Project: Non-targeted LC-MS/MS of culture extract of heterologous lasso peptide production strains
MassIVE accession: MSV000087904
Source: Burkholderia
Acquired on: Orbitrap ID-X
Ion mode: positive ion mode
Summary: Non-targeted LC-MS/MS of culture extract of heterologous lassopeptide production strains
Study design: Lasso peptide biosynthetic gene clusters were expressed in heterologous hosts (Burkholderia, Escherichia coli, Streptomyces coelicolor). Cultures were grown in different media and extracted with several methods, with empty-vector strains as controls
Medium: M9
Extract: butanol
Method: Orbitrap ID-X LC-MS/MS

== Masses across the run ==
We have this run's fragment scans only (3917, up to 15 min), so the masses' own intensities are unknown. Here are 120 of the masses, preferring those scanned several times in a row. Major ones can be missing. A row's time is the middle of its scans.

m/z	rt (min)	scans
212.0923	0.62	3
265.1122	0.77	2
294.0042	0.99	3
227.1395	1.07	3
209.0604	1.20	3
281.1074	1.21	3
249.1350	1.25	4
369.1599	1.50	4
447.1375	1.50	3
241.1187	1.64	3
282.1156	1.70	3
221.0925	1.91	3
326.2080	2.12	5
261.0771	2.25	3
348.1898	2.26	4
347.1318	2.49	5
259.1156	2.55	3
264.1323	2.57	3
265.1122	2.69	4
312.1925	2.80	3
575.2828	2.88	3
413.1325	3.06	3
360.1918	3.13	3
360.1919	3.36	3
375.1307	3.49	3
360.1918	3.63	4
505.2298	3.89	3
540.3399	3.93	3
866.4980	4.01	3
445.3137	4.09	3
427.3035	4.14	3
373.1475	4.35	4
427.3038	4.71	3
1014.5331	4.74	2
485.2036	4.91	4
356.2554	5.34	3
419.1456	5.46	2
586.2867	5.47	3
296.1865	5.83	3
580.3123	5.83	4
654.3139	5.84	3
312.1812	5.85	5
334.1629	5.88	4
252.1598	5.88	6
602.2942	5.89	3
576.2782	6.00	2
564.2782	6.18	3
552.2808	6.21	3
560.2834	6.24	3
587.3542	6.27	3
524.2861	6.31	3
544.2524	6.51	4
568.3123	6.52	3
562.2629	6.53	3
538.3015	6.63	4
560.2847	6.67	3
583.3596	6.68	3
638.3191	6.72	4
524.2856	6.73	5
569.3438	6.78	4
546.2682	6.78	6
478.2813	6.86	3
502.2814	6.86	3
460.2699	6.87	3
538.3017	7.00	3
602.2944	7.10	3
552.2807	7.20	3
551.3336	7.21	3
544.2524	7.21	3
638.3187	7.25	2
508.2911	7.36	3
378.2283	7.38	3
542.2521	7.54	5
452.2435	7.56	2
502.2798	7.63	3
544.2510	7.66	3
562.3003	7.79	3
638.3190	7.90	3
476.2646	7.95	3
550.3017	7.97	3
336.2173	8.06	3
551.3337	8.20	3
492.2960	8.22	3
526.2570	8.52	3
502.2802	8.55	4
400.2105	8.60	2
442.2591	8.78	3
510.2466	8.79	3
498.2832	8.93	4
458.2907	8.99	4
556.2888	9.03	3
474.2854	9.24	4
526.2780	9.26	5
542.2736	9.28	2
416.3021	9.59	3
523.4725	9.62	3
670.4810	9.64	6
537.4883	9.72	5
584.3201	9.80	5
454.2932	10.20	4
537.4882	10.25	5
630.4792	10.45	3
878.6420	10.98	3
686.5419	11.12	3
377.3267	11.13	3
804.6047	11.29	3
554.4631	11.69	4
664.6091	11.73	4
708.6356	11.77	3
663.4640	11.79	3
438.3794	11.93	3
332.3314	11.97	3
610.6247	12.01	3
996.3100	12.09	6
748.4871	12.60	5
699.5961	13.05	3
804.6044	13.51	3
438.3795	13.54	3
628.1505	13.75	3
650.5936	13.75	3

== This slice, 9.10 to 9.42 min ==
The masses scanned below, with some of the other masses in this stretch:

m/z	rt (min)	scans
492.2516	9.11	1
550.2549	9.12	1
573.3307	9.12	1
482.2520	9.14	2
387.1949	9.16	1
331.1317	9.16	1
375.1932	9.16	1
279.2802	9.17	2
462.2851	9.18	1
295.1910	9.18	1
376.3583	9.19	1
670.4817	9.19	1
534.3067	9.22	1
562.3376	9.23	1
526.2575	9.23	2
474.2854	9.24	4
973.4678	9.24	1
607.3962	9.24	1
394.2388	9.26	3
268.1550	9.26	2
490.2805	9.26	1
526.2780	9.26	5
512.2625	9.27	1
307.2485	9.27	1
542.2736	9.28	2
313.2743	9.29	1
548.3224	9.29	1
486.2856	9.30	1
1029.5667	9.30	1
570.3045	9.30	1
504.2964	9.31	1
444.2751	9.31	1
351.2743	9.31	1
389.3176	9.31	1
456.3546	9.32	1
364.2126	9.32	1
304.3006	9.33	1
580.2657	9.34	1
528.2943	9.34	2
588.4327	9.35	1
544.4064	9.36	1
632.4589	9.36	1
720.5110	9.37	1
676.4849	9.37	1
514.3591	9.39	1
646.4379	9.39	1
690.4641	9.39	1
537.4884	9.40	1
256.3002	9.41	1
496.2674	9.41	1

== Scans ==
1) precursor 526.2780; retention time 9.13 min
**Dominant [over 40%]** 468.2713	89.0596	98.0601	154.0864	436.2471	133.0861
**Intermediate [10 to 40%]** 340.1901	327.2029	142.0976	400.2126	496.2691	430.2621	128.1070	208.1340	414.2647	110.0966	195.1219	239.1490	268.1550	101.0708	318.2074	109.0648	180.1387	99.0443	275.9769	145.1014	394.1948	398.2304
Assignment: Best ion formula, uncertain: C28H41NNaO7+. This scan alone may not settle the call. (p = 0.80).
Peak assignments:
496.2691 C27H39NNaO6+
468.2713 C26H39NNaO5+
414.2647 C25H36NO4+
400.2126 C23H30NO5+
398.2304 C22H33NNaO4+
394.1948 C19H31NaO7+•
340.1901 C21H26NO3+
318.2074 C19H28NO3+
268.1550 C14H22NO4+
239.1490 C10H23O6+
208.1340 C12H18NO2+
195.1219 C8H19O5+
180.1387 C11H18NO+
154.0864 C8H12NO2+
145.1014 C11H13+
128.1070 C7H14NO+
110.0966 C7H12N+
109.0648 C7H9O+
99.0443 C5H7O2+
98.0601 C5H8NO+
Chance of each structure for C28H41NO7 [M+Na]+:
0.14 CC(=O)OC(C)C=CC(=O)NC1CC(C)C(CC=C(C)C=CC2CC3(CO3)CC(CC=O)O2)OC1C
0.14 Spliceostatin B, C=C1CC(C=CC(C)=CCC2OC(C)C(NC(=O)C=CC(C)OC(C)=O)CC2C)OC(CC(=O)O)C1
0.13 CC(=O)OC(C)C=CC(=O)NC1CC(C)C(CC=C(C)C=CC2OC3(CC3)CC3(CO3)C2O)OC1C
0.59 other

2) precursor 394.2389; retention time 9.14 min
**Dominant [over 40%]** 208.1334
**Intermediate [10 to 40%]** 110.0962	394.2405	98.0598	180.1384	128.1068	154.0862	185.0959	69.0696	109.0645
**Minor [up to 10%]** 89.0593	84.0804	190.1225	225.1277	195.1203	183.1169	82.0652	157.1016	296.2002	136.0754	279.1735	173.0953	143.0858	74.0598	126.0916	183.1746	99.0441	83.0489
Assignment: Formula candidates: C25H32NO3+ 0.86. If C25H32NO3+: fragments: 296.2002 C20H26NO+, 279.1735 C20H23O+, 225.1277 C16H17O+, 208.1334 C12H18NO2+, 190.1225 C12H16NO+, 185.0959 C13H13O+, 183.1746 C12H23O+, 183.1169 C14H15+, 180.1384 C11H18NO+, 173.0953 C12H13O+, 157.1016 C12H13+, 154.0862 C8H12NO2+, 143.0858 C11H11+, 136.0754 C8H10NO+, 128.1068 C7H14NO+, 126.0916 C7H12NO+, 110.0962 C7H12N+, 109.0645 C7H9O+, 99.0441 C5H7O2+, 98.0598 C5H8NO+, 84.0804 C5H10N+, 83.0489 C5H7O+, 82.0652 C5H8N+, 74.0598 C3H8NO+, 69.0696 C5H9+. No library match.

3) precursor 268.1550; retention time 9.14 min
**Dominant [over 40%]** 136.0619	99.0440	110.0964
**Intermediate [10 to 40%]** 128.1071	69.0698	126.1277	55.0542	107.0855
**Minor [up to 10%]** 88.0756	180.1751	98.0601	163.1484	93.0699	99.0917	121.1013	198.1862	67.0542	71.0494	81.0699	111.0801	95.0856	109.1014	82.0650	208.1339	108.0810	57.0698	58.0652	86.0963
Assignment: Ion formula C14H22NO4+; adduct and structure open. (p = 0.98).
Peak assignments:
208.1339 C12H18NO2+
180.1751 C12H22N+
163.1484 C12H19+
128.1071 C7H14NO+
126.1277 C8H16N+
121.1013 C9H13+
111.0801 C7H11O+
110.0964 C7H12N+
109.1014 C8H13+
108.0810 C7H10N+
107.0855 C8H11+
99.0440 C5H7O2+
98.0601 C5H8NO+
95.0856 C7H11+
93.0699 C7H9+
88.0756 C4H10NO+
82.0650 C5H8N+
81.0699 C6H9+
71.0494 C4H7O+
69.0698 C5H9+
67.0542 C5H7+
57.0698 C4H9+
55.0542 C4H7+

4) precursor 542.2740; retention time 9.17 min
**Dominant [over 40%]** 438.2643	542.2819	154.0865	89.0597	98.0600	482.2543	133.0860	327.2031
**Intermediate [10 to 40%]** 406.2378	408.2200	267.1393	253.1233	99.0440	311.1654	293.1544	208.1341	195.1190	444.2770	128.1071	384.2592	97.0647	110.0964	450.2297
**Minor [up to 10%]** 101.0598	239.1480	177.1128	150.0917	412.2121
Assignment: Fragments with one fitting formula: 154.0865 C8H12NO2+, 150.0917 C9H12NO+, 133.0860 C6H13O3+, 128.1071 C7H14NO+, 110.0964 C7H12N+, 101.0598 C5H9O2+, 99.0440 C5H7O2+, 98.0600 C5H8NO+, 97.0647 C6H9O+, 89.0597 C4H9O2+. Possible markers: 133.0860 (polyethylene glycol unit), 89.0597 (polyethylene glycol unit). Formula: undetermined. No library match.

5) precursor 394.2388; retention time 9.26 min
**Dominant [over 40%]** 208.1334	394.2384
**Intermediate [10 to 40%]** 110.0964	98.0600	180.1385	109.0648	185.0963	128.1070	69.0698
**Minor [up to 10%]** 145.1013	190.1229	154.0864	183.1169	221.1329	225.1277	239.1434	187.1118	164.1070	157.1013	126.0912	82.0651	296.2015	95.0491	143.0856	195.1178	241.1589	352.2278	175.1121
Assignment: Formula only (level 4): ion C25H32NO3+; adduct uncertain.
Peak assignments:
394.2384 C25H32NO3+ (precursor)
352.2278 C23H30NO2+
296.2015 C20H26NO+
241.1589 C17H21O+
239.1434 C17H19O+
225.1277 C16H17O+
221.1329 C17H17+
208.1334 C12H18NO2+
190.1229 C12H16NO+
187.1118 C13H15O+
185.0963 C13H13O+
183.1169 C14H15+
180.1385 C11H18NO+
175.1121 C12H15O+
164.1070 C10H14NO+
157.1013 C12H13+
154.0864 C8H12NO2+
145.1013 C11H13+
143.0856 C11H11+
128.1070 C7H14NO+
126.0912 C7H12NO+
110.0964 C7H12N+
109.0648 C7H9O+
98.0600 C5H8NO+
95.0491 C6H7O+
82.0651 C5H8N+
69.0698 C5H9+

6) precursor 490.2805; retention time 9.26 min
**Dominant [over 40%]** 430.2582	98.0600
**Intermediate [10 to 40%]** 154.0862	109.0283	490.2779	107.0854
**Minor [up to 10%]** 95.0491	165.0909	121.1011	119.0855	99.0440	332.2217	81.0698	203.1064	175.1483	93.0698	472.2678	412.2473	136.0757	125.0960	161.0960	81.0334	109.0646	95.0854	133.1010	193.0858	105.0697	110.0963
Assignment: Likely formula C27H39NO7 ([M+H]+, ion C27H40NO7+). (p = 0.78).
Peak assignments:
490.2779 C27H40NO7+ (precursor)
472.2678 C27H38NO6+
430.2582 C25H36NO5+
412.2473 C25H34NO4+
332.2217 C20H30NO3+
203.1064 C13H15O2+
193.0858 C11H13O3+
175.1483 C13H19+
165.0909 C10H13O2+
161.0960 C11H13O+
154.0862 C8H12NO2+
136.0757 C8H10NO+
133.1010 C10H13+
125.0960 C8H13O+
121.1011 C9H13+
119.0855 C9H11+
110.0963 C7H12N+
109.0646 C7H9O+
109.0283 C6H5O2+
107.0854 C8H11+
105.0697 C8H9+
99.0440 C5H7O2+
98.0600 C5H8NO+
95.0854 C7H11+
95.0491 C6H7O+
93.0698 C7H9+
81.0698 C6H9+
81.0334 C5H5O+
Chance of each structure:
0.18 CC(=O)OC(C)C=CC(=O)NC1CC(C)C(CC=C(C)C=CC2OC(C)(O)CC3(CO3)C2O)OC1C as [M+H-H2O]+
0.03 CC(=O)OC(C)C=CC(=O)NC1CC(C)C(CC=C(C)C=CC2OC(C)=CC3(CO3)C2O)OC1C as [M+H]+ (in silico)
0.79 other

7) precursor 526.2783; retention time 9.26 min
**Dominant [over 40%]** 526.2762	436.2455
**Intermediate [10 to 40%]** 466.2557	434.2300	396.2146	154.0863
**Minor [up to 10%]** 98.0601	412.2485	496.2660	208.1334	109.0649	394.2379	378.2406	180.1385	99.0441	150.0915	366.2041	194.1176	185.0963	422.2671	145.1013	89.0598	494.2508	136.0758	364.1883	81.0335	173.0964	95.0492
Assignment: Likely formula C28H41NO7 ([M+Na]+, ion C28H41NNaO7+). (p = 0.71).
Peak assignments:
526.2762 C28H41NNaO7+ (precursor)
496.2660 C27H39NNaO6+
494.2508 C27H37NNaO6+
466.2557 C26H37NNaO5+
436.2455 C25H35NNaO4+
434.2300 C25H33NNaO4+
412.2485 C25H34NO4+
396.2146 C22H31NNaO4+
394.2379 C25H32NO3+
378.2406 C23H33NNaO2+
366.2041 C21H29NNaO3+
208.1334 C12H18NO2+
194.1176 C11H16NO2+
185.0963 C13H13O+
180.1385 C11H18NO+
154.0863 C8H12NO2+
150.0915 C9H12NO+
145.1013 C11H13+
136.0758 C8H10NO+
109.0649 C7H9O+
99.0441 C5H7O2+
98.0601 C5H8NO+
Chance of each structure for C28H41NO7 [M+Na]+:
0.19 CC(=O)OC(C)C=CC(=O)NC1CC(C)C(CC=C(C)C=CC2CC3(CO3)CC(CC=O)O2)OC1C
0.19 Spliceostatin B, C=C1CC(C=CC(C)=CCC2OC(C)C(NC(=O)C=CC(C)OC(C)=O)CC2C)OC(CC(=O)O)C1
0.18 CC(=O)OC(C)C=CC(=O)NC1CC(C)C(CC=C(C)C=CC2OC3(CC3)CC3(CO3)C2O)OC1C
0.44 other

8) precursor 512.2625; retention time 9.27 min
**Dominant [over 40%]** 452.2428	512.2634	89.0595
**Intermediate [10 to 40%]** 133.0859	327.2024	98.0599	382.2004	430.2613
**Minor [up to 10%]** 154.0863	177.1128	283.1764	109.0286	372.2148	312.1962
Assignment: Best ion formula, uncertain: C27H39NNaO7+. (p = 0.56).
Peak assignments:
512.2634 C27H39NNaO7+ (precursor)
452.2428 C27H34NO5+
154.0863 C8H12NO2+
109.0286 C6H5O2+
98.0599 C5H8NO+

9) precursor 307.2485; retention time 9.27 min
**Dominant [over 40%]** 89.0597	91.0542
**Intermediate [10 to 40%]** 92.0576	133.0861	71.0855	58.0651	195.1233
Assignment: [M+H]+ of C16H34O5; best candidate, uncertain: CCCCCCCCOCCOCCOCCOCCO. (p = 0.69).
Peak assignments:
195.1233 C8H19O5+
133.0861 C6H13O3+
91.0542 C7H7+
89.0597 C4H9O2+
71.0855 C5H11+
Chance of each structure for C16H34O5 [M+H]+:
0.69 CCCCCCCCOCCOCCOCCOCCO
0.31 other

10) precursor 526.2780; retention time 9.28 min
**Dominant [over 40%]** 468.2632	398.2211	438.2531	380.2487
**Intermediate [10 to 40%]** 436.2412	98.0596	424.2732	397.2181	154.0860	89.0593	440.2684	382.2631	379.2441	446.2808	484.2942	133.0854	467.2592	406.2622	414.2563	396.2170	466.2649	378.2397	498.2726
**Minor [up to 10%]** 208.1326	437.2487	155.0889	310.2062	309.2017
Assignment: Best ion formula, uncertain: C28H41NNaO7+. This scan alone may not settle the call. (p = 0.82).
Peak assignments:
436.2412 C22H37NaO7+•
397.2181 C19H34NaO7+
396.2170 C24H30NO4+
379.2441 C20H36NaO5+
378.2397 C23H33NNaO2+
208.1326 C12H18NO2+
154.0860 C8H12NO2+
98.0596 C5H8NO+
Chance of each structure for C28H41NO7 [M+Na]+:
0.14 CC(=O)OC(C)C=CC(=O)NC1CC(C)C(CC=C(C)C=CC2CC3(CO3)CC(CC=O)O2)OC1C
0.14 Spliceostatin B, C=C1CC(C=CC(C)=CCC2OC(C)C(NC(=O)C=CC(C)OC(C)=O)CC2C)OC(CC(=O)O)C1
0.13 CC(=O)OC(C)C=CC(=O)NC1CC(C)C(CC=C(C)C=CC2OC3(CC3)CC3(CO3)C2O)OC1C
0.59 other

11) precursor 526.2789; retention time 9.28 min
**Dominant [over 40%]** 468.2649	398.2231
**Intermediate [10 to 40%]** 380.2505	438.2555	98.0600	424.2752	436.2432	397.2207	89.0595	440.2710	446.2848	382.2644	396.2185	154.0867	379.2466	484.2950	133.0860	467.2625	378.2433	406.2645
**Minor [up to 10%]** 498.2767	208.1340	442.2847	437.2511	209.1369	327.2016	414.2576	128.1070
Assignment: Best ion formula, uncertain: C28H41NNaO7+. This scan alone may not settle the call.

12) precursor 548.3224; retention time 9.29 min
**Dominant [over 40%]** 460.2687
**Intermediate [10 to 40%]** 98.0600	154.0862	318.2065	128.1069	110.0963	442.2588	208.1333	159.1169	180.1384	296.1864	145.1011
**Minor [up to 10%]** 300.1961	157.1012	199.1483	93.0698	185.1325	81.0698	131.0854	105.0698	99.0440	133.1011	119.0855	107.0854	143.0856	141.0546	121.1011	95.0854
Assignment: Likely formula C30H45NO8 ([M+H]+, ion C30H46NO8+). (p = 0.76).
Peak assignments:
460.2687 C26H38NO6+
442.2588 C26H36NO5+
318.2065 C19H28NO3+
300.1961 C19H26NO2+
296.1864 C16H26NO4+
208.1333 C12H18NO2+
199.1483 C15H19+
185.1325 C14H17+
180.1384 C11H18NO+
159.1169 C12H15+
157.1012 C12H13+
154.0862 C8H12NO2+
145.1011 C11H13+
143.0856 C11H11+
141.0546 C7H9O3+
133.1011 C10H13+
131.0854 C10H11+
128.1069 C7H14NO+
121.1011 C9H13+
119.0855 C9H11+
110.0963 C7H12N+
107.0854 C8H11+
105.0698 C8H9+
99.0440 C5H7O2+
98.0600 C5H8NO+
95.0854 C7H11+
93.0698 C7H9+
81.0698 C6H9+
Chance of each structure:
0.07 Spliceostatin I, CCOCC1(O)CC(C=CC(C)=CCC2OC(C)C(NC(=O)C=CC(C)OC(C)=O)CC2C)OC(CC(=O)O)C1 as [M+H-H2O]+
0.04 CC(C=CC1CC2(CO2)CC(CC(=O)O)O1)=CCC1OC(C)C(NC(=O)C=CC(C)OC(=O)C(C)C)CC1C as [M+H]+ (in silico)
0.89 other

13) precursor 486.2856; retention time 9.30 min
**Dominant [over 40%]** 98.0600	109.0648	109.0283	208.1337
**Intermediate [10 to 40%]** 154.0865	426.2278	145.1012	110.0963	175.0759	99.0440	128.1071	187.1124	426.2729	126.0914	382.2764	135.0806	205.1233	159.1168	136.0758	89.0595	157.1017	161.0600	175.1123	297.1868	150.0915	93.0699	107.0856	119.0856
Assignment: [M+H-H2O]+ of C28H41NO7; a weak lead is CC(=O)OC(C)C=CC(=O)NC1CC(C)C(CC=C(C)C=CC2OC3(CC3)CC3(CO3)C2O)OC1C or something close to it. (p = 0.51).
Peak assignments:
426.2278 C25H32NO5+
208.1337 C12H18NO2+
187.1124 C13H15O+
175.1123 C12H15O+
175.0759 C11H11O2+
161.0600 C10H9O2+
159.1168 C12H15+
157.1017 C12H13+
154.0865 C8H12NO2+
150.0915 C9H12NO+
145.1012 C11H13+
136.0758 C8H10NO+
135.0806 C9H11O+
128.1071 C7H14NO+
126.0914 C7H12NO+
119.0856 C9H11+
110.0963 C7H12N+
109.0648 C7H9O+
109.0283 C6H5O2+
107.0856 C8H11+
99.0440 C5H7O2+
98.0600 C5H8NO+
93.0699 C7H9+

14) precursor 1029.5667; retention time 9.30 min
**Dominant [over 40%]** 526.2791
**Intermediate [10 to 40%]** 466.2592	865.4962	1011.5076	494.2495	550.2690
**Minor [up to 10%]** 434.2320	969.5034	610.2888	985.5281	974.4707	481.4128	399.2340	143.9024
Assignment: Elutes with scan 13, and the two masses fit one molecule, C28H41NO7, as [M+H-H2O]+ there and [2M+Na]+ here. The ion is then C56H82N2NaO14+.

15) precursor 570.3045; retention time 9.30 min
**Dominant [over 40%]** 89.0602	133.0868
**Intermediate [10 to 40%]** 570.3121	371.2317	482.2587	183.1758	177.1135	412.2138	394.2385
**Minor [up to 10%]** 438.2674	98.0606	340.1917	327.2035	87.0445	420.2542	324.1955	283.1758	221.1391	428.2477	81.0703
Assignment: Appears at about the same time as scan 12, and the two masses fit one molecule, C30H45NO8, as [M+H]+ there and [M+Na]+ here. That would make the ion C30H45NNaO8+.
Peak assignments:
420.2542 C27H34NO3+
394.2385 C25H32NO3+
371.2317 C19H33NO6+•
340.1917 C21H26NO3+
324.1955 C21H26NO2+
283.1758 C12H27O7+
98.0606 C5H8NO+
87.0445 C4H7O2+

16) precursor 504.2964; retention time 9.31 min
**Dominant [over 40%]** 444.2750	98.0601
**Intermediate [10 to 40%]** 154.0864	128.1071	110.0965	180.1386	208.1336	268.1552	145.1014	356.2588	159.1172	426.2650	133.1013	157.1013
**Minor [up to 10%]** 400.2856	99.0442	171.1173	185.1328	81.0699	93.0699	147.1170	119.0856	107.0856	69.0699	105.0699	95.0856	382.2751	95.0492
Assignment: Elutes with scan 7, and together they fit one molecule, C28H41NO7, as [M+Na]+ there and [M+H]+ here. So this ion is probably C28H42NO7+.
Peak assignments:
444.2750 C26H38NO5+
426.2650 C26H36NO4+
400.2856 C25H38NO3+
382.2751 C25H36NO2+
356.2588 C23H34NO2+
268.1552 C14H22NO4+
208.1336 C12H18NO2+
185.1328 C14H17+
180.1386 C11H18NO+
171.1173 C13H15+
159.1172 C12H15+
157.1013 C12H13+
154.0864 C8H12NO2+
147.1170 C11H15+
145.1014 C11H13+
133.1013 C10H13+
128.1071 C7H14NO+
119.0856 C9H11+
110.0965 C7H12N+
107.0856 C8H11+
105.0699 C8H9+
99.0442 C5H7O2+
98.0601 C5H8NO+
95.0856 C7H11+
95.0492 C6H7O+
93.0699 C7H9+
81.0699 C6H9+
69.0699 C5H9+
Chance of each structure:
0.18 CC(=O)OC(C)C=CC(=O)NC1CC(C)C(CC=C(C)C=CC2OC3(CC3)CC3(CO3)C2O)OC1C as [M+H]+
0.09 Spliceostatin B, C=C1CC(C=CC(C)=CCC2OC(C)C(NC(=O)C=CC(C)OC(C)=O)CC2C)OC(CC(=O)O)C1 as [M+H]+
0.03 COC1(C)CC2(CO2)C(O)C(C=CC(C)=CCC2OC(C)C(NC(=O)C=CC(C)OC(C)=O)CC2C)O1 as [M+H-H2O]+
0.70 other

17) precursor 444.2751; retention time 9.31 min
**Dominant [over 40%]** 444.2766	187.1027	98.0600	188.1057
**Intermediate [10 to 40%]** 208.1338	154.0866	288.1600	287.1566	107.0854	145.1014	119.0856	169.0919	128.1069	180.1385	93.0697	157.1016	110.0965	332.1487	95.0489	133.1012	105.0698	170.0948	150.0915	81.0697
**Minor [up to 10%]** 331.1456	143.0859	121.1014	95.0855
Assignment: Ion formula C26H38NO5+; adduct and structure open. (p = 0.99).
Peak assignments:
444.2766 C26H38NO5+ (precursor)
332.1487 C18H22NO5+
288.1600 C17H22NO3+
208.1338 C12H18NO2+
180.1385 C11H18NO+
157.1016 C12H13+
154.0866 C8H12NO2+
150.0915 C9H12NO+
145.1014 C11H13+
143.0859 C11H11+
133.1012 C10H13+
128.1069 C7H14NO+
121.1014 C9H13+
119.0856 C9H11+
110.0965 C7H12N+
107.0854 C8H11+
105.0698 C8H9+
98.0600 C5H8NO+
95.0855 C7H11+
95.0489 C6H7O+
93.0697 C7H9+
81.0697 C6H9+

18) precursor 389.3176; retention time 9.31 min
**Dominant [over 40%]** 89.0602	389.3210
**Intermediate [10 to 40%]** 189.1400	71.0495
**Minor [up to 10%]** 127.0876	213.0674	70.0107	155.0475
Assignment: Fragments with one fitting formula: 89.0602 C4H9O2+, 71.0495 C4H7O+. Possible markers: 89.0602 (polyethylene glycol unit). Formula candidates: C22H46O3P+ 0.77. If right, neutral C22H45O3P, [M+H]+. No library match.

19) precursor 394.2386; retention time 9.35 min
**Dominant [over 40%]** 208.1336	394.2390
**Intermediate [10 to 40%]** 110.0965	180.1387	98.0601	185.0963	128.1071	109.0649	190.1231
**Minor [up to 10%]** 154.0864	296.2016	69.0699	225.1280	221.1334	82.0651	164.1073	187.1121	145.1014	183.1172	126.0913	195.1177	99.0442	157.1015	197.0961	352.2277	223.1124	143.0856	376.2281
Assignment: The ion is best explained as C25H32NO3+.
Peak assignments:
394.2390 C25H32NO3+ (precursor)
376.2281 C25H30NO2+
352.2277 C23H30NO2+
296.2016 C20H26NO+
225.1280 C16H17O+
223.1124 C16H15O+
221.1334 C17H17+
208.1336 C12H18NO2+
197.0961 C14H13O+
195.1177 C15H15+
190.1231 C12H16NO+
187.1121 C13H15O+
185.0963 C13H13O+
183.1172 C14H15+
180.1387 C11H18NO+
164.1073 C10H14NO+
157.1015 C12H13+
154.0864 C8H12NO2+
145.1014 C11H13+
143.0856 C11H11+
128.1071 C7H14NO+
126.0913 C7H12NO+
110.0965 C7H12N+
109.0649 C7H9O+
99.0442 C5H7O2+
98.0601 C5H8NO+
82.0651 C5H8N+
69.0699 C5H9+

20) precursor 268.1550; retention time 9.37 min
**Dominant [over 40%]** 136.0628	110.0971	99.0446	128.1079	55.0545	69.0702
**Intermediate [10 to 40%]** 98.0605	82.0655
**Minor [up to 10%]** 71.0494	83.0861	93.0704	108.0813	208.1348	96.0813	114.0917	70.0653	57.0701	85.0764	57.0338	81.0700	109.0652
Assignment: Ion formula C14H22NO4+; adduct and structure open. (p = 0.98).
Peak assignments:
128.1079 C7H14NO+
114.0917 C6H12NO+
110.0971 C7H12N+
108.0813 C7H10N+
99.0446 C5H7O2+
98.0605 C5H8NO+
96.0813 C6H10N+
93.0704 C7H9+
83.0861 C6H11+
82.0655 C5H8N+
71.0494 C4H7O+
69.0702 C5H9+
55.0545 C4H7+

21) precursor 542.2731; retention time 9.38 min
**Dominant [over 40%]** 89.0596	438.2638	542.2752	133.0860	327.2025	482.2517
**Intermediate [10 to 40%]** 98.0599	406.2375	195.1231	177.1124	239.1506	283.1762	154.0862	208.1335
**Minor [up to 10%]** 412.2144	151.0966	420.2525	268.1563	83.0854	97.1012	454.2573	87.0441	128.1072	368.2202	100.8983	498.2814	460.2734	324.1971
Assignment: Best ion formula, uncertain: C28H41NNaO8+. This ion alone may not settle the call. (p = 0.87).
Peak assignments:
542.2752 C28H41NNaO8+ (precursor)
498.2814 C27H41NNaO6+
482.2517 C26H37NNaO6+
438.2638 C27H36NO4+
406.2375 C26H32NO3+
327.2025 C14H31O8+
324.1971 C21H26NO2+
283.1762 C12H27O7+
239.1506 C13H21NO3+•
208.1335 C12H18NO2+
195.1231 C8H19O5+
154.0862 C8H12NO2+
151.0966 C6H15O4+
128.1072 C7H14NO+
98.0599 C5H8NO+
97.1012 C7H13+
87.0441 C4H7O2+
83.0854 C6H11+

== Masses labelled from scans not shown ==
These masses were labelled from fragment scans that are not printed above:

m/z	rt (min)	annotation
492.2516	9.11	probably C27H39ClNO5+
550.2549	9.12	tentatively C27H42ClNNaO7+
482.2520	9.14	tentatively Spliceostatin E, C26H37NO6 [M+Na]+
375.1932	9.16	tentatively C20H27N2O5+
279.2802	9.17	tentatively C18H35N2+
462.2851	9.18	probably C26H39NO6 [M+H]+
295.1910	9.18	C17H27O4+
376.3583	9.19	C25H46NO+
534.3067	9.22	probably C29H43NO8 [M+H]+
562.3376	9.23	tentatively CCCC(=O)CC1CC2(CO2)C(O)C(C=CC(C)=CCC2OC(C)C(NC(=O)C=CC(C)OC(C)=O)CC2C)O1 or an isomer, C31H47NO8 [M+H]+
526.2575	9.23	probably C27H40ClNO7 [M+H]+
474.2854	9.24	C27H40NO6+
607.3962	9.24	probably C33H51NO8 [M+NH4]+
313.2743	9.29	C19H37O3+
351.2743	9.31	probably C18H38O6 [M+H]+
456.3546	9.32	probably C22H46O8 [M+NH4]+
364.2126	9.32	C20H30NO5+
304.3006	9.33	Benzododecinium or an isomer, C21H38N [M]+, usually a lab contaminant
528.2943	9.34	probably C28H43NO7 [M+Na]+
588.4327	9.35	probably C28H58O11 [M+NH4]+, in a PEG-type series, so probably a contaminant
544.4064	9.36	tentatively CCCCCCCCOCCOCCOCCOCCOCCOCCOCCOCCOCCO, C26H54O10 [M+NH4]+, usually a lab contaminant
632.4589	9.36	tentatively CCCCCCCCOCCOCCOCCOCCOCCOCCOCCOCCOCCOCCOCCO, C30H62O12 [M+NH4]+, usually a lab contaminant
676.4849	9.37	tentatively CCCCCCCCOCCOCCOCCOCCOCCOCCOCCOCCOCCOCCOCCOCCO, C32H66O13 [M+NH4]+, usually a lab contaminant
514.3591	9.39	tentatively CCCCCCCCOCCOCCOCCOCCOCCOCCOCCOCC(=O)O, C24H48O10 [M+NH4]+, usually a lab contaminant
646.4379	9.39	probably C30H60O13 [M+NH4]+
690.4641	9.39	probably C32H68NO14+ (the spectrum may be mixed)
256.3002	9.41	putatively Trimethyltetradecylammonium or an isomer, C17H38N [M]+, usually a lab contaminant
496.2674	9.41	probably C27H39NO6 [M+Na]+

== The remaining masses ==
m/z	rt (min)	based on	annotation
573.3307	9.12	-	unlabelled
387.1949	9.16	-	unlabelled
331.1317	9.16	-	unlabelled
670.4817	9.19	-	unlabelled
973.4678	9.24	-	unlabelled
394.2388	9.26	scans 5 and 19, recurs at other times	C25H32NO3+ (perhaps background, or a peak's tail)
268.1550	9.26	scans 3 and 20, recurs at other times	C14H22NO4+ (perhaps background, or a peak's tail)
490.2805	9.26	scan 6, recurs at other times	probably C27H39NO7 [M+H]+ (perhaps background, or a peak's tail)
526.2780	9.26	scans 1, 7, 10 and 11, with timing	probably [M+Na]+ of the molecule that gives 504.2964 (C28H41NO7)
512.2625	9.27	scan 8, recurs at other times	tentatively C27H39NNaO7+ (perhaps background, or a peak's tail)
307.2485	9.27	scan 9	tentatively CCCCCCCCOCCOCCOCCOCCO, C16H34O5 [M+H]+, usually a lab contaminant
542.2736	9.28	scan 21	tentatively C28H41NNaO8+
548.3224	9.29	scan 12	probably C30H45NO8 [M+H]+
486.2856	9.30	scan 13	tentatively CC(=O)OC(C)C=CC(=O)NC1CC(C)C(CC=C(C)C=CC2OC3(CC3)CC3(CO3)C2O)OC1C or an isomer, C28H41NO7 [M+H-H2O]+
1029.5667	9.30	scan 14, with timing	probably [2M+Na]+ of the molecule that gives 486.2856 (C28H41NO7)
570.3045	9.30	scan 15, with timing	probably [M+Na]+ of the molecule that gives 548.3224 (C30H45NO8)
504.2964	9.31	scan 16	probably C28H41NO7 [M+H]+
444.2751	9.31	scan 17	C26H38NO5+
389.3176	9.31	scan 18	unlabelled
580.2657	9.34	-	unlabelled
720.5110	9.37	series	likely a PEG-type polymer or detergent, one of a series with steps of C2H4O
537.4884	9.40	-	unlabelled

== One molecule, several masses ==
- At 9.29 min, 2 masses probably come from one molecule, C30H45NO8: 548.3224 [M+H]+ and 570.3045 [M+Na]+.
- At 9.30 min, 2 masses probably come from one molecule, tentatively CC(=O)OC(C)C=CC(=O)NC1CC(C)C(CC=C(C)C=CC2OC3(CC3)CC3(CO3)C2O)OC1C or an isomer (C28H41NO7): 486.2856 [M+H-H2O]+ and 1029.5667 [2M+Na]+.
- At 9.31 min, 2 masses probably come from one molecule, C28H41NO7: 504.2964 [M+H]+ and 526.2780 [M+Na]+.